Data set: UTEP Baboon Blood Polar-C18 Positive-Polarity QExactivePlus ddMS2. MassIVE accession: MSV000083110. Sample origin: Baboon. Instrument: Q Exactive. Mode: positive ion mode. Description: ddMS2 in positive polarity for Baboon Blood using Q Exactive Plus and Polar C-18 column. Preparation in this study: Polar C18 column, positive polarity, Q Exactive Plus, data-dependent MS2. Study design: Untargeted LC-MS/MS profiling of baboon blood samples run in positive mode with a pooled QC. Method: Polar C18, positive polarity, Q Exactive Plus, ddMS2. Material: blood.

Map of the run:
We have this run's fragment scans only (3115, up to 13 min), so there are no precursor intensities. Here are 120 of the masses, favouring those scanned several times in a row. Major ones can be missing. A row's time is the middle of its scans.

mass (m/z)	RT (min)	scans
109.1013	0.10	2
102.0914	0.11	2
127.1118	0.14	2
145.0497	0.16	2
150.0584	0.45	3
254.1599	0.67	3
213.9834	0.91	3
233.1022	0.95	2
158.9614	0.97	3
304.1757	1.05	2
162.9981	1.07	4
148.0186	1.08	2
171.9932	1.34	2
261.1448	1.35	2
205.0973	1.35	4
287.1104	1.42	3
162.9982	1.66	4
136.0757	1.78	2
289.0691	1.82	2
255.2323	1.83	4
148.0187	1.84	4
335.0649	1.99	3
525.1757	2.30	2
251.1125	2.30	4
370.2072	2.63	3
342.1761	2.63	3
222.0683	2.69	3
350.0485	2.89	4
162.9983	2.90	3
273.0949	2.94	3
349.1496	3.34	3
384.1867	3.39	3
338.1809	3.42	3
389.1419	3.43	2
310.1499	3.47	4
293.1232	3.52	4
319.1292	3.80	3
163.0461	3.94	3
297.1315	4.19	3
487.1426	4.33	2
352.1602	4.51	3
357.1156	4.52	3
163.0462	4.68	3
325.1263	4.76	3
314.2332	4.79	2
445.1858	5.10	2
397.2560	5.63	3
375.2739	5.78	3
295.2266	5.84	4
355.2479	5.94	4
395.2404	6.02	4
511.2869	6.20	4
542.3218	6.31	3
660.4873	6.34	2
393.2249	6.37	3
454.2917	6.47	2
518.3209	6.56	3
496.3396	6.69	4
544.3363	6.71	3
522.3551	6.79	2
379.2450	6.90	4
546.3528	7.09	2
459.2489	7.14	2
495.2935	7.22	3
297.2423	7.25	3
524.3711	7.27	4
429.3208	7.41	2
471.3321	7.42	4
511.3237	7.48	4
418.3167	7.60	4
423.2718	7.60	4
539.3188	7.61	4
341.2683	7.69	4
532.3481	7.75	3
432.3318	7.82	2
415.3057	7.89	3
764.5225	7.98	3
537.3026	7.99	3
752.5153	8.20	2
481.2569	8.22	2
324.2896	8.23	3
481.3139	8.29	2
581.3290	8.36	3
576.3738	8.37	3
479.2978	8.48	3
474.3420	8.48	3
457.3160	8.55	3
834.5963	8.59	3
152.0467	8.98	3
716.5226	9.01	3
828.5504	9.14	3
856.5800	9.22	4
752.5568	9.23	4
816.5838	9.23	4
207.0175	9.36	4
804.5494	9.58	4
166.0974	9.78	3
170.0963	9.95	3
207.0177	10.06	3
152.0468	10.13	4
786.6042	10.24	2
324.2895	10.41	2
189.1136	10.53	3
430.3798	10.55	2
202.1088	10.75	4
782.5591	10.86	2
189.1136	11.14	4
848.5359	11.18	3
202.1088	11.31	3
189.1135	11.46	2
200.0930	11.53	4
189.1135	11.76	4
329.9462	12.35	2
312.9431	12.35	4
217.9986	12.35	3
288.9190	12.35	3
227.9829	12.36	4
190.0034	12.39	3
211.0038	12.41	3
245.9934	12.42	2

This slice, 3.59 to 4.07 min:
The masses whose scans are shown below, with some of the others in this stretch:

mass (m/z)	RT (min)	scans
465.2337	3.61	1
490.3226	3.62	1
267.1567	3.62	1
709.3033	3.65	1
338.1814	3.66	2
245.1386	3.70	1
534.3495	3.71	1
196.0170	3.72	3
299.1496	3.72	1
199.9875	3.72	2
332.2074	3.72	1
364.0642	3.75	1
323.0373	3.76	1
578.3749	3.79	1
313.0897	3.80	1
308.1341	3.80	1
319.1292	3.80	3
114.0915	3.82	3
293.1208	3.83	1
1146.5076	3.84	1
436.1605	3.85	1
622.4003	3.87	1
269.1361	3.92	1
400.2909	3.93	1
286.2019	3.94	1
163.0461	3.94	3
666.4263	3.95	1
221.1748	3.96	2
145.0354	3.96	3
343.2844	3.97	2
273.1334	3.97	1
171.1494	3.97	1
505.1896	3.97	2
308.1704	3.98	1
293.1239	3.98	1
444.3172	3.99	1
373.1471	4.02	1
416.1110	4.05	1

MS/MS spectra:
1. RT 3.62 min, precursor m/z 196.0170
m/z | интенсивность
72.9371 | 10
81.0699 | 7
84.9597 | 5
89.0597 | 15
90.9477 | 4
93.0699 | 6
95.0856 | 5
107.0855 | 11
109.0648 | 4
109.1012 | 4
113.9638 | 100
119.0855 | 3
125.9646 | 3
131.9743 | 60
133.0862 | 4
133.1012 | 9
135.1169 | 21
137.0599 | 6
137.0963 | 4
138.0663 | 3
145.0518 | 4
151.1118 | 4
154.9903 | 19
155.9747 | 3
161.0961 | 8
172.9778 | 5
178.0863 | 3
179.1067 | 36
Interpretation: Probably not a sample metabolite as such: iron adduct ion, FeC6H10N3O+. Confidence 0.73.

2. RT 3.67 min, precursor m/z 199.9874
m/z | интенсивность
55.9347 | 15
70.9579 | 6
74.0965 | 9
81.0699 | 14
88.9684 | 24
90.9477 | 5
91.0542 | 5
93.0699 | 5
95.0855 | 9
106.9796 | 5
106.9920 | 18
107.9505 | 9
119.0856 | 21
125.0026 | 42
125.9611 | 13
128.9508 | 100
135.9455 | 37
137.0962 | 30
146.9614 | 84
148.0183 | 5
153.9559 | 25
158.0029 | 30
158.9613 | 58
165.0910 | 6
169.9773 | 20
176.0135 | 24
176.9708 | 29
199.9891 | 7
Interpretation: Probably not a sample metabolite as such: iron adduct ion, FeC5H8N2O3+. Confidence 0.95.

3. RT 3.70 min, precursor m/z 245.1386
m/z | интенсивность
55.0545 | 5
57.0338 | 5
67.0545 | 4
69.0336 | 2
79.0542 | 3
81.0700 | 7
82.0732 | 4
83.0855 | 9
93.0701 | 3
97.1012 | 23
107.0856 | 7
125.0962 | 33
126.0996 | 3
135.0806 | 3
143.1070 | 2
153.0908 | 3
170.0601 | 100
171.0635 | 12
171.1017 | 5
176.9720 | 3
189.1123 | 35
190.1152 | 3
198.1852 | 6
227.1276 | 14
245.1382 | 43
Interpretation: Best ion formula, uncertain: C12H21O5+.

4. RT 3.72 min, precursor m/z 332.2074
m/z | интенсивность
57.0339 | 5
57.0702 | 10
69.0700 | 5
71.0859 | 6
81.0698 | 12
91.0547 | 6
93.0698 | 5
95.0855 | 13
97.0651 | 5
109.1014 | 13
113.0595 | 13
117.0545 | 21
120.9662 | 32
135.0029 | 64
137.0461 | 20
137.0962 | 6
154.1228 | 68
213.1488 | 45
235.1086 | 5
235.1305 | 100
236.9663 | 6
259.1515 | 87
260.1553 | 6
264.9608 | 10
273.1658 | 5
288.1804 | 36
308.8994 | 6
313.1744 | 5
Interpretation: Fragments with one fitting formula: 154.1228 C9H16NO+, 137.0962 C9H13O+, 137.0461 C5H5N4O+, 117.0545 C5H9O3+, 113.0595 C6H9O2+, 109.1014 C8H13+, 95.0855 C7H11+, 91.0547 C7H7+, 81.0698 C6H9+, 71.0859 C5H11+, 69.0700 C5H9+, 57.0702 C4H9+. No formula scored well. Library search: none.

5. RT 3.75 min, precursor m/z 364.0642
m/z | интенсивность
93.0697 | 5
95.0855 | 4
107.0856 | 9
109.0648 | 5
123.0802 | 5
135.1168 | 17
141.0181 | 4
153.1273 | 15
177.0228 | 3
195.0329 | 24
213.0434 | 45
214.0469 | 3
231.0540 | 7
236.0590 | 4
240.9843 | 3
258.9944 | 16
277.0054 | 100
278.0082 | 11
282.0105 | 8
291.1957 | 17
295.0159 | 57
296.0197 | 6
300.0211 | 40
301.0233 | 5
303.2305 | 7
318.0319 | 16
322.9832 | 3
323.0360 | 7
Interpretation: Fragments with one fitting formula: 153.1273 C10H17O+, 135.1168 C10H15+, 109.0648 C7H9O+, 107.0856 C8H11+. No formula scored well. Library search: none.

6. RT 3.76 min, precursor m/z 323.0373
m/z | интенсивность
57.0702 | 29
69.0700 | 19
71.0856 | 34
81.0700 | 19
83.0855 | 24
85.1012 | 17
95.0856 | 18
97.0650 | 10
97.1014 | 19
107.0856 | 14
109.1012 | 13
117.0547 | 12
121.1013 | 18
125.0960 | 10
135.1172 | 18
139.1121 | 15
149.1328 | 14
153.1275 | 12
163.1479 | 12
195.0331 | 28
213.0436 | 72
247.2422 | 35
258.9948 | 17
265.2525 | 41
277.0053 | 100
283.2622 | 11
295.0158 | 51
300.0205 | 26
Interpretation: Fragments with one fitting formula: 121.1013 C9H13+, 117.0547 C5H9O3+, 109.1012 C8H13+, 107.0856 C8H11+, 97.1014 C7H13+, 97.0650 C6H9O+, 95.0856 C7H11+, 85.1012 C6H13+, 83.0855 C6H11+, 81.0700 C6H9+, 71.0856 C5H11+, 69.0700 C5H9+, 57.0702 C4H9+. No formula scored well. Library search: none.

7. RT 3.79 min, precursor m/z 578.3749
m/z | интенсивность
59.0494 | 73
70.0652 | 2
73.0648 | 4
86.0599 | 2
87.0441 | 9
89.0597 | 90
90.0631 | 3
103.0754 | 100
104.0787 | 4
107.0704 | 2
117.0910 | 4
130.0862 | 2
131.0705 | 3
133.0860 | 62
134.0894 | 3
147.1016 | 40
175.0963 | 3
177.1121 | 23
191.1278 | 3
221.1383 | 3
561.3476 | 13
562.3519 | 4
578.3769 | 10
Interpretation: Likely COCCOCCOCCOCCOCCOCCOCCOCCOCCOCCOCCOCCO (C25H52O13, [M+NH4]+). Confidence 0.73. Likely class: Organooxygen compounds.
Peak formulas, by exact mass:
  578.3769 C25H56NO13+ precursor
  561.3476 C25H53O13+ (NH3 lost)
  177.1121 C8H17O4+
  147.1016 C7H15O3+ from *CCOCCOCCOC
  133.0860 C6H13O3+
  103.0754 C5H11O2+ from *CCOCCOC
  89.0597 C4H9O2+
  87.0441 C4H7O2+
  73.0648 C4H9O+
  59.0494 C3H7O+
Possible structures for C25H52O13 [M+NH4]+ (probability):
  0.73 COCCOCCOCCOCCOCCOCCOCCOCCOCCOCCOCCOCCO
  0.27 not listed

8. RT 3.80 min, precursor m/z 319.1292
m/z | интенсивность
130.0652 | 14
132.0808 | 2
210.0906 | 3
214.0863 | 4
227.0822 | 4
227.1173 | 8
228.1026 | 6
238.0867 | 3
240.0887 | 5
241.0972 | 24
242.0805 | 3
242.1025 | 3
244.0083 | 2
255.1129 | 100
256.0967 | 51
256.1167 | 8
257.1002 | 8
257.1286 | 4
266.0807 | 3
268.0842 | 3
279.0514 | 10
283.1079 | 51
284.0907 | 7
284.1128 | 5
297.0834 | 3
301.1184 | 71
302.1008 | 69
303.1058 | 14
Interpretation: C16H19N2O5+; most likely C16H18N2O5 as [M+H]+. No structure assigned. Confidence 0.89.
Peak formulas, by exact mass:
  301.1184 C16H17N2O4+ (H2O lost)
  284.0907 C16H14NO4+ (H2O + NH3 lost)
  283.1079 C16H15N2O3+ (2 H2O lost)
  257.1286 C15H17N2O2+ (CH2O3 lost)
  256.0967 C15H14NO3+ (CH5NO2 lost)
  255.1129 C15H15N2O2+ (CH2O2 + H2O lost)
  241.0972 C14H13N2O2+ (C2H6O3 lost)
  228.1026 C14H14NO2+ (C2H5NO3 lost)
  227.1173 C14H15N2O+ (C2H4O4 lost)
  130.0652 C9H8N+ (C7H11NO5 lost)
Possible structures for C16H18N2O5 [M+H]+ (probability):
  0.16 C=CC1=C(C)C(=O)NC1=CC1(O)NC(=O)C(CCC(=O)O)=C1C
  0.15 C=CC1=C(C)C(=O)NC1(O)C=C1NC(=O)C(CCC(=O)O)=C1C
  0.12 C=CC1=C(C)C(O)(C=C2NC(=O)C(CCC(=O)O)=C2C)NC1=O
  0.12 C=CC1=C(C)C(=CC2(O)NC(=O)C(CCC(=O)O)=C2C)NC1=O
  0.45 not listed

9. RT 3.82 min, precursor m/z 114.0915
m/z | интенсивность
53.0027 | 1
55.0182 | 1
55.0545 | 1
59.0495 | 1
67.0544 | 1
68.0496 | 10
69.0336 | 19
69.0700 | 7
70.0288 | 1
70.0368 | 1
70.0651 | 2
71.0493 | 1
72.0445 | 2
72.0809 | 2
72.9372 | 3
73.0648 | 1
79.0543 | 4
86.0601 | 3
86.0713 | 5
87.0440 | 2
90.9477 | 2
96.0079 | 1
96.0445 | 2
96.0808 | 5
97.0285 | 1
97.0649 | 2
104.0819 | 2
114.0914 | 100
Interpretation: [M+H]+ of C6H11NO; best candidate, uncertain: Caprolactam, OC1=NCCCCC1. Confidence 0.59.
Peak formulas, by exact mass:
  114.0914 C6H12NO+ precursor
  97.0649 C6H9O+ (NH3 lost)
  96.0808 C6H10N+ (H2O lost)
  86.0601 C4H8NO+ (C2H4 lost)
  79.0543 C6H7+ (H2O + NH3 lost)
  72.0809 C4H10N+ (C2H2O lost)
  72.0445 C3H6NO+ (C3H6 lost)
  71.0493 C4H7O+ (C2H5N lost)
  70.0651 C4H8N+ (C2H4O lost)
  70.0288 C3H4NO+ (C3H8 lost)
  69.0700 C5H9+ (CH3NO lost)
  69.0336 C4H5O+ (C2H7N lost)
  68.0496 C4H6N+ (C2H6O lost)
  67.0544 C5H7+ (CH5NO lost)
  59.0495 C3H7O+ (C3H5N lost)
Possible structures (probability):
  0.59 Caprolactam, OC1=NCCCCC1 as [M+H]+
  0.08 Aminocaproic acid, NCCCCCC(=O)O as [M+H-H2O]+
  0.33 not listed

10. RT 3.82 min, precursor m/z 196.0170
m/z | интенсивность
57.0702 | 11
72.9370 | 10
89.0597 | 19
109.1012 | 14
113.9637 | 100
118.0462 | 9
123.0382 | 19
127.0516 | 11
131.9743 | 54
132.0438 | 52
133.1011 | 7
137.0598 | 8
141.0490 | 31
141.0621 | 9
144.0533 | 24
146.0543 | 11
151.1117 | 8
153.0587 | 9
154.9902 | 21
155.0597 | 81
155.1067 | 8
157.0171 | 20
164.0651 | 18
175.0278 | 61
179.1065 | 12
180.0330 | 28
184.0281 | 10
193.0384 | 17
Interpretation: Probably not a sample metabolite as such: iron adduct ion, FeC6H10N3O+. This scan alone may not settle the call. Confidence 0.85.

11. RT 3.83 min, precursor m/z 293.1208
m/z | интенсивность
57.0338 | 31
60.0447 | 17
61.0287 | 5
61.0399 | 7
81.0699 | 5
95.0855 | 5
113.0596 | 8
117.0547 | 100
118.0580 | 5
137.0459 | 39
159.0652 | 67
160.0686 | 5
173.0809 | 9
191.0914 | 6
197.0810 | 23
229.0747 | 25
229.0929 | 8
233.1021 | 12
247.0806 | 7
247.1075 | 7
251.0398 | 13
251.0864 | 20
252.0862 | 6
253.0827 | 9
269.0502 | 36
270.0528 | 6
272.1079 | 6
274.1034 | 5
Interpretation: Fragments with one fitting formula: 137.0459 C5H5N4O+, 117.0547 C5H9O3+, 113.0596 C6H9O2+, 61.0287 C2H5O2+, 60.0447 C2H6NO+, 57.0338 C3H5O+. No formula scored well. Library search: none.

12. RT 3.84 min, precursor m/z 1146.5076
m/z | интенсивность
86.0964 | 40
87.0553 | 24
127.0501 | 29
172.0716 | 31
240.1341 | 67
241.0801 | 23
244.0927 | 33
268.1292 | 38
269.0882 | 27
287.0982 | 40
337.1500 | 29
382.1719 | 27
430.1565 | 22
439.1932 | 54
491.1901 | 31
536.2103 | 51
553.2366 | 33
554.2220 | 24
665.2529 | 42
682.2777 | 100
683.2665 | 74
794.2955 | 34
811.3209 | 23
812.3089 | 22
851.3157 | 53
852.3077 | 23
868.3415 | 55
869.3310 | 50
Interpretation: Fragments with one fitting formula: 172.0716 C6H10N3O3+, 127.0501 C5H7N2O2+, 87.0553 C3H7N2O+, 86.0964 C5H12N+. Often a marker: 86.0964 (leucine or isoleucine immonium); isomers are possible. No formula scored well. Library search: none.

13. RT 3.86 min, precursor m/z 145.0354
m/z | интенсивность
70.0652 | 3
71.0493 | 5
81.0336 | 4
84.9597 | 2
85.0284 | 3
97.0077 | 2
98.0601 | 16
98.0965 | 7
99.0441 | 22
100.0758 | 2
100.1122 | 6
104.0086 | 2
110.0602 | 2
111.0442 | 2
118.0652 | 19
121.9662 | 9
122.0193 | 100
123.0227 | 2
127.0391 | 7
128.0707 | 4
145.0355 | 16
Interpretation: Fragments with one fitting formula: 99.0441 C5H7O2+, 71.0493 C4H7O+. No formula scored well. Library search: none.

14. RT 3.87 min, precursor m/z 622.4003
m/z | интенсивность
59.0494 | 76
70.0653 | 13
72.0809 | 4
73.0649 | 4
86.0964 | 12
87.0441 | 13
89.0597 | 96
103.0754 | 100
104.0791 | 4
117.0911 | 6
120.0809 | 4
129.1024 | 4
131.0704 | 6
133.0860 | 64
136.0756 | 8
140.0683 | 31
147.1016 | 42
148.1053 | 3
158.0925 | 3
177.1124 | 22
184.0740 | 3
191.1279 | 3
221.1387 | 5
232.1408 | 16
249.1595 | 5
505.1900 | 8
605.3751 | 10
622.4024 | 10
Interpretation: [M+NH4]+ of C27H56O14; best candidate, uncertain: COCCOCCOCCOCCOCCOCCOCCOCCOCCOCCOCCOCCOCCO. Confidence 0.63. Likely class: Organooxygen compounds.
Peak formulas, by exact mass:
  622.4024 C27H60NO14+ precursor
  605.3751 C27H57O14+ (NH3 lost)
  221.1387 C10H21O5+
  177.1124 C8H17O4+
  147.1016 C7H15O3+
  133.0860 C6H13O3+
  131.0704 C6H11O3+
  117.0911 C6H13O2+
  103.0754 C5H11O2+
  89.0597 C4H9O2+
  87.0441 C4H7O2+
  73.0649 C4H9O+
  59.0494 C3H7O+
Possible structures for C27H56O14 [M+NH4]+ (probability):
  0.63 COCCOCCOCCOCCOCCOCCOCCOCCOCCOCCOCCOCCOCCO
  0.37 not listed

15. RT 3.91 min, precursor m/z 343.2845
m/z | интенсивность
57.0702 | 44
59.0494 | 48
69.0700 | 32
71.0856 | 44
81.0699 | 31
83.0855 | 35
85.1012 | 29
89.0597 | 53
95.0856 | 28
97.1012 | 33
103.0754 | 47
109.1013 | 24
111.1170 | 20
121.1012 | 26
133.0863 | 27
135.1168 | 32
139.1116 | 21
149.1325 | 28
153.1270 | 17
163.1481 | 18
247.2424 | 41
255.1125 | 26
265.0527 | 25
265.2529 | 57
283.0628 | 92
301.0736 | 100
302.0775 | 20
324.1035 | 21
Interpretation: Best ion formula, uncertain: C20H39O4+. Confidence 0.69.
Peak formulas, by exact mass:
  265.2529 C18H33O+ (C2H6O3 lost)
  247.2424 C18H31+
  163.1481 C12H19+
  153.1270 C10H17O+ (C10H22O3 lost)
  149.1325 C11H17+
  139.1116 C9H15O+
  135.1168 C10H15+
  121.1012 C9H13+
  111.1170 C8H15+
  109.1013 C8H13+
  103.0754 C5H11O2+
  97.1012 C7H13+
  95.0856 C7H11+
  85.1012 C6H13+
  83.0855 C6H11+
  81.0699 C6H9+
  71.0856 C5H11+
  69.0700 C5H9+
  59.0494 C3H7O+
  57.0702 C4H9+

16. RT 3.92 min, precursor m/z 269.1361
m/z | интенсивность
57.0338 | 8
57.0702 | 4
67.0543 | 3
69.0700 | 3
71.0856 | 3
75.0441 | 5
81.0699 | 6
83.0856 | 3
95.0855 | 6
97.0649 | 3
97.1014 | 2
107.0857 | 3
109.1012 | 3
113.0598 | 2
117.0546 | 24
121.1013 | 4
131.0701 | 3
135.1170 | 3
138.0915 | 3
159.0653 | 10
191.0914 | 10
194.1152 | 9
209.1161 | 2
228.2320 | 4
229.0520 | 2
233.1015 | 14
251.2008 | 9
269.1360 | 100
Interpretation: C12H22NaO5+; most likely C12H22O5 as [M+Na]+. No structure assigned. This ion alone may not settle the call. Confidence 0.84.
Peak formulas, by exact mass:
  269.1360 C12H22NaO5+ precursor
  191.0914 C8H15O5+ (C4H7Na lost)
  159.0653 C7H11O4+ (C5H11NaO lost)
  135.1170 C10H15+
  131.0701 C6H11O3+ (C6H11NaO2 lost)
  121.1013 C9H13+
  117.0546 C5H9O3+ (C7H13NaO2 lost)
  113.0598 C6H9O2+ (C6H13NaO3 lost)
  109.1012 C8H13+ (C4H9NaO5 lost)
  107.0857 C8H11+
  97.1014 C7H13+ (C5H9NaO5 lost)
  97.0649 C6H9O+ (C6H13NaO4 lost)
  95.0855 C7H11+ (C5H11NaO5 lost)
  83.0856 C6H11+ (C6H11NaO5 lost)
  81.0699 C6H9+ (C6H13NaO5 lost)
  75.0441 C3H7O2+ (C9H15NaO3 lost)
  71.0856 C5H11+ (C7H11NaO5 lost)
  69.0700 C5H9+
  67.0543 C5H7+
  57.0702 C4H9+
  57.0338 C3H5O+

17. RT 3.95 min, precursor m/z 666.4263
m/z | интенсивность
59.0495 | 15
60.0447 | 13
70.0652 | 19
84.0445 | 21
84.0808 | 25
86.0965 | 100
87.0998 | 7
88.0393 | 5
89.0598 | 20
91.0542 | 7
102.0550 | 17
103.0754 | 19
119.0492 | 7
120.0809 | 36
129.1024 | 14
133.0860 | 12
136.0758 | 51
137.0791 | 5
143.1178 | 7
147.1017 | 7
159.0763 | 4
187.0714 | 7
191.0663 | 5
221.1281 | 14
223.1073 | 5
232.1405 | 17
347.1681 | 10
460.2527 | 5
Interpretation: Fragments with one fitting formula: 147.1017 C7H15O3+, 143.1178 C7H15N2O+, 136.0758 C8H10NO+, 133.0860 C6H13O3+, 129.1024 C6H13N2O+, 120.0809 C8H10N+, 103.0754 C5H11O2+, 102.0550 C4H8NO2+, 91.0542 C7H7+, 89.0598 C4H9O2+, 86.0965 C5H12N+, 84.0808 C5H10N+, 84.0445 C4H6NO+, 70.0652 C4H8N+, 60.0447 C2H6NO+, 59.0495 C3H7O+. Often a marker: 136.0758 (tyrosine immonium), 120.0809 (phenylalanine immonium), 89.0598 (polyethylene glycol unit); isomers are possible. No formula scored well. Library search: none.

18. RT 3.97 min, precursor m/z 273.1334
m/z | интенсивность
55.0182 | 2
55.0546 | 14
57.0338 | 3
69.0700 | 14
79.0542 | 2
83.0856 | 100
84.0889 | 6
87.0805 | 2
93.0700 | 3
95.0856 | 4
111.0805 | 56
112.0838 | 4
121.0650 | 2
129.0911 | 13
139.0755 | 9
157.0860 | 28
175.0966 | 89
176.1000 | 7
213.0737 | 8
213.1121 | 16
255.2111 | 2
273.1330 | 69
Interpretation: Best ion formula, uncertain: C13H21O6+. Confidence 0.59.
Peak formulas, by exact mass:
  273.1330 C13H21O6+ precursor
  213.1121 C11H17O4+ (C2H4O2 lost)
  175.0966 C8H15O4+ (C5H6O2 lost)
  157.0860 C8H13O3+ (C5H8O3 lost)
  139.0755 C8H11O2+ (C5H10O4 lost)
  129.0911 C7H13O2+ (C6H8O4 lost)
  111.0805 C7H11O+ (C6H10O5 lost)
  83.0856 C6H11+ (C7H10O6 lost)
  69.0700 C5H9+
  55.0546 C4H7+

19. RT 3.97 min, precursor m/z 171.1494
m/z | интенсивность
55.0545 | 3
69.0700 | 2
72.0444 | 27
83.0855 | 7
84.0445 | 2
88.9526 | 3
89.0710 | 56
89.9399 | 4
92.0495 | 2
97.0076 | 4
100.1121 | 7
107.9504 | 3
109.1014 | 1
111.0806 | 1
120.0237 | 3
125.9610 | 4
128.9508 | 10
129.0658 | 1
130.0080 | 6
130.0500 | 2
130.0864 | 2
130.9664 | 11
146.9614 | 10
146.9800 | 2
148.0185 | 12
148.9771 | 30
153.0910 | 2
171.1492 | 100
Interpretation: Tentatively 3-Cyclohexyl-1,1-dimethylurea, CN(C)C(=O)NC1CCCCC1 or a related isomer (C9H18N2O, [M+H]+). Confidence 0.56.
Peak formulas, by exact mass:
  171.1492 C9H19N2O+ precursor
  100.1121 C6H14N+ (C3H5NO lost)
  89.0710 C3H9N2O+ (C6H10 lost)
  83.0855 C6H11+ (C3H8N2O lost)
  72.0444 C3H6NO+ (C6H13N lost)
  55.0545 C4H7+ (C5H12N2O lost)
Possible structures for C9H18N2O [M+H]+ (probability):
  0.31 3-Cyclohexyl-1,1-dimethylurea, CN(C)C(=O)NC1CCCCC1
  0.69 not listed

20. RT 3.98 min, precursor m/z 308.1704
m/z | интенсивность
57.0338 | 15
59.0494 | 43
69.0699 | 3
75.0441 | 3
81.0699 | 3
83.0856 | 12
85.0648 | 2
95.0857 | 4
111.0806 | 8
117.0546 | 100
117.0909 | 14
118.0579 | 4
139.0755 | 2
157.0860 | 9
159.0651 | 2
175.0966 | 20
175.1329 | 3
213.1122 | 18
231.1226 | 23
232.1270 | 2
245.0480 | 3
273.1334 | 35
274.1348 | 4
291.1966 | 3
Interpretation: Best ion formula, uncertain: C13H26NO7+.
Peak formulas, by exact mass:
  273.1334 C13H21O6+ (H2O + NH3 lost)
  231.1226 C11H19O5+ (C2H7NO2 lost)
  213.1122 C11H17O4+
  175.0966 C8H15O4+ (C5H11NO3 lost)
  157.0860 C8H13O3+ (C5H13NO4 lost)
  117.0909 C6H13O2+ (C7H13NO5 lost)
  117.0546 C5H9O3+ (C8H17NO4 lost)
  111.0806 C7H11O+ (C6H15NO6 lost)
  83.0856 C6H11+
  59.0494 C3H7O+
  57.0338 C3H5O+

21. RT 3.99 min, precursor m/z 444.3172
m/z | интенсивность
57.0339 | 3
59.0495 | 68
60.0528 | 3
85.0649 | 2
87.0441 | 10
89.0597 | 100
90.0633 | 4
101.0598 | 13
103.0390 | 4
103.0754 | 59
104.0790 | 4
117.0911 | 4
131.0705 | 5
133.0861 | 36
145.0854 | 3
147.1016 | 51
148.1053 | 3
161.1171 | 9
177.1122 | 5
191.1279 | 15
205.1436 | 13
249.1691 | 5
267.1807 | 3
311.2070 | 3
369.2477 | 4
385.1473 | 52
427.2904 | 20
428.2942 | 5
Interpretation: C20H46NO9+; most likely C20H42O9 as [M+NH4]+. No structure assigned. Confidence 0.90. Likely class: Organooxygen compounds.
Peak formulas, by exact mass:
  427.2904 C20H43O9+ (NH3 lost)
  205.1436 C10H21O4+
  191.1279 C9H19O4+
  177.1122 C8H17O4+
  161.1171 C8H17O3+
  147.1016 C7H15O3+
  133.0861 C6H13O3+
  131.0705 C6H11O3+
  103.0754 C5H11O2+
  103.0390 C4H7O3+
  101.0598 C5H9O2+
  89.0597 C4H9O2+
  87.0441 C4H7O2+
  59.0495 C3H7O+

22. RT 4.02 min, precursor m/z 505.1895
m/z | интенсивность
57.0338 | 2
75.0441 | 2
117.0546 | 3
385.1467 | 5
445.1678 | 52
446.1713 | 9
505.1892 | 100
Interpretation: C20H34NaO13+; most likely C20H34O13 as [M+Na]+. No structure assigned. Confidence 0.90.
Peak formulas, by exact mass:
  505.1892 C20H34NaO13+ precursor
  445.1678 C18H30NaO11+ (C2H4O2 lost)
  385.1467 C16H26NaO9+ (C4H8O4 lost)
  117.0546 C5H9O3+

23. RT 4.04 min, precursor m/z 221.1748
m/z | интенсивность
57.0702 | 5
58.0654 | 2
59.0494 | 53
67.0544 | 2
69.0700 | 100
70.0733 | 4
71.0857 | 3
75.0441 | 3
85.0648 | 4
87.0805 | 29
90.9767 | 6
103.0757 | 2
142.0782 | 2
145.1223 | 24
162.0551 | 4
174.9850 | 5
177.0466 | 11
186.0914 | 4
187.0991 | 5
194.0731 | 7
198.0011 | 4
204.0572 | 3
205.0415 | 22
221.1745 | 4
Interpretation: C11H25O4+; most likely C11H24O4 as [M+H]+. No structure assigned. Confidence 0.96.
Peak formulas, by exact mass:
  221.1745 C11H25O4+ precursor
  145.1223 C8H17O2+ (C3H8O2 lost)
  87.0805 C5H11O+ (C6H14O3 lost)
  85.0648 C5H9O+
  69.0700 C5H9+
  59.0494 C3H7O+ (C8H18O3 lost)
  57.0702 C4H9+ (C7H16O4 lost)

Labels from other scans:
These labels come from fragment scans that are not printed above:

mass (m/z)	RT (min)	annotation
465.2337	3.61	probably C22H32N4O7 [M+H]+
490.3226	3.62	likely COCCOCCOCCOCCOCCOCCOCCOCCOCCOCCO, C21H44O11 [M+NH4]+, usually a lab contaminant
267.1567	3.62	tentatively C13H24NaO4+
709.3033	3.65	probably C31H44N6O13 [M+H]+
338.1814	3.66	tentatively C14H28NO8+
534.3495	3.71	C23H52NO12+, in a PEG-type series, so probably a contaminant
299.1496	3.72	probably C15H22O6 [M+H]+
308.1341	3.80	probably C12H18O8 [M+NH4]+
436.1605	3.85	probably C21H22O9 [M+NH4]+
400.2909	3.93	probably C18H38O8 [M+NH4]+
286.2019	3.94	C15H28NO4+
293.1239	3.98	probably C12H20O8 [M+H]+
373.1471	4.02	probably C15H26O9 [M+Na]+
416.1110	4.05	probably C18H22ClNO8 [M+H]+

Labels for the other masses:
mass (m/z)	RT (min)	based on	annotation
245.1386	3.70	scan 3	tentatively C12H21O5+
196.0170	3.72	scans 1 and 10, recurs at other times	probably an iron adduct ion (perhaps background, or a peak's tail)
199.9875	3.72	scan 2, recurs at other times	probably an iron adduct ion (perhaps background, or a peak's tail)
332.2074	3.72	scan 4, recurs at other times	not assigned (perhaps background, or a peak's tail)
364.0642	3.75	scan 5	not assigned
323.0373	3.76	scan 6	not assigned
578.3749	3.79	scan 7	likely COCCOCCOCCOCCOCCOCCOCCOCCOCCOCCOCCOCCO, C25H52O13 [M+NH4]+, usually a lab contaminant
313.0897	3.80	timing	probably [M+Na]+ of the molecule that gives 308.1341 (C12H18O8)
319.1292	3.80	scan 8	probably C16H18N2O5 [M+H]+
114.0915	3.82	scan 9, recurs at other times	tentatively Caprolactam, C6H11NO [M+H]+, usually a lab contaminant (perhaps background, or a peak's tail)
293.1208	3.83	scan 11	not assigned
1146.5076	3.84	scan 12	not assigned
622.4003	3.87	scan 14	tentatively COCCOCCOCCOCCOCCOCCOCCOCCOCCOCCOCCOCCOCCO, C27H56O14 [M+NH4]+, usually a lab contaminant
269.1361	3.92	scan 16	probably C12H22O5 [M+Na]+
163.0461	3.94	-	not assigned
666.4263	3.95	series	probably a PEG-type polymer or detergent, one of a series 44.026 Da apart in neutral mass
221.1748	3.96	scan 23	probably C11H24O4 [M+H]+
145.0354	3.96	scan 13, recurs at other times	not assigned (perhaps background, or a peak's tail)
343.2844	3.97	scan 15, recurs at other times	tentatively C20H39O4+ (perhaps background, or a peak's tail)
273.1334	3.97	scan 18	tentatively C13H21O6+
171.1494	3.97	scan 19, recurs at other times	tentatively 3-Cyclohexyl-1,1-dimethylurea or an isomer, C9H18N2O [M+H]+ (perhaps background, or a peak's tail)
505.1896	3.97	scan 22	probably C20H34O13 [M+Na]+
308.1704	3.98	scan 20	tentatively C13H26NO7+
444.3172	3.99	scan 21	probably C20H42O9 [M+NH4]+

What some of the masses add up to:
- At 3.80 min, 2 masses probably come from one molecule, C12H18O8: 308.1341 [M+NH4]+ and 313.0897 [M+Na]+.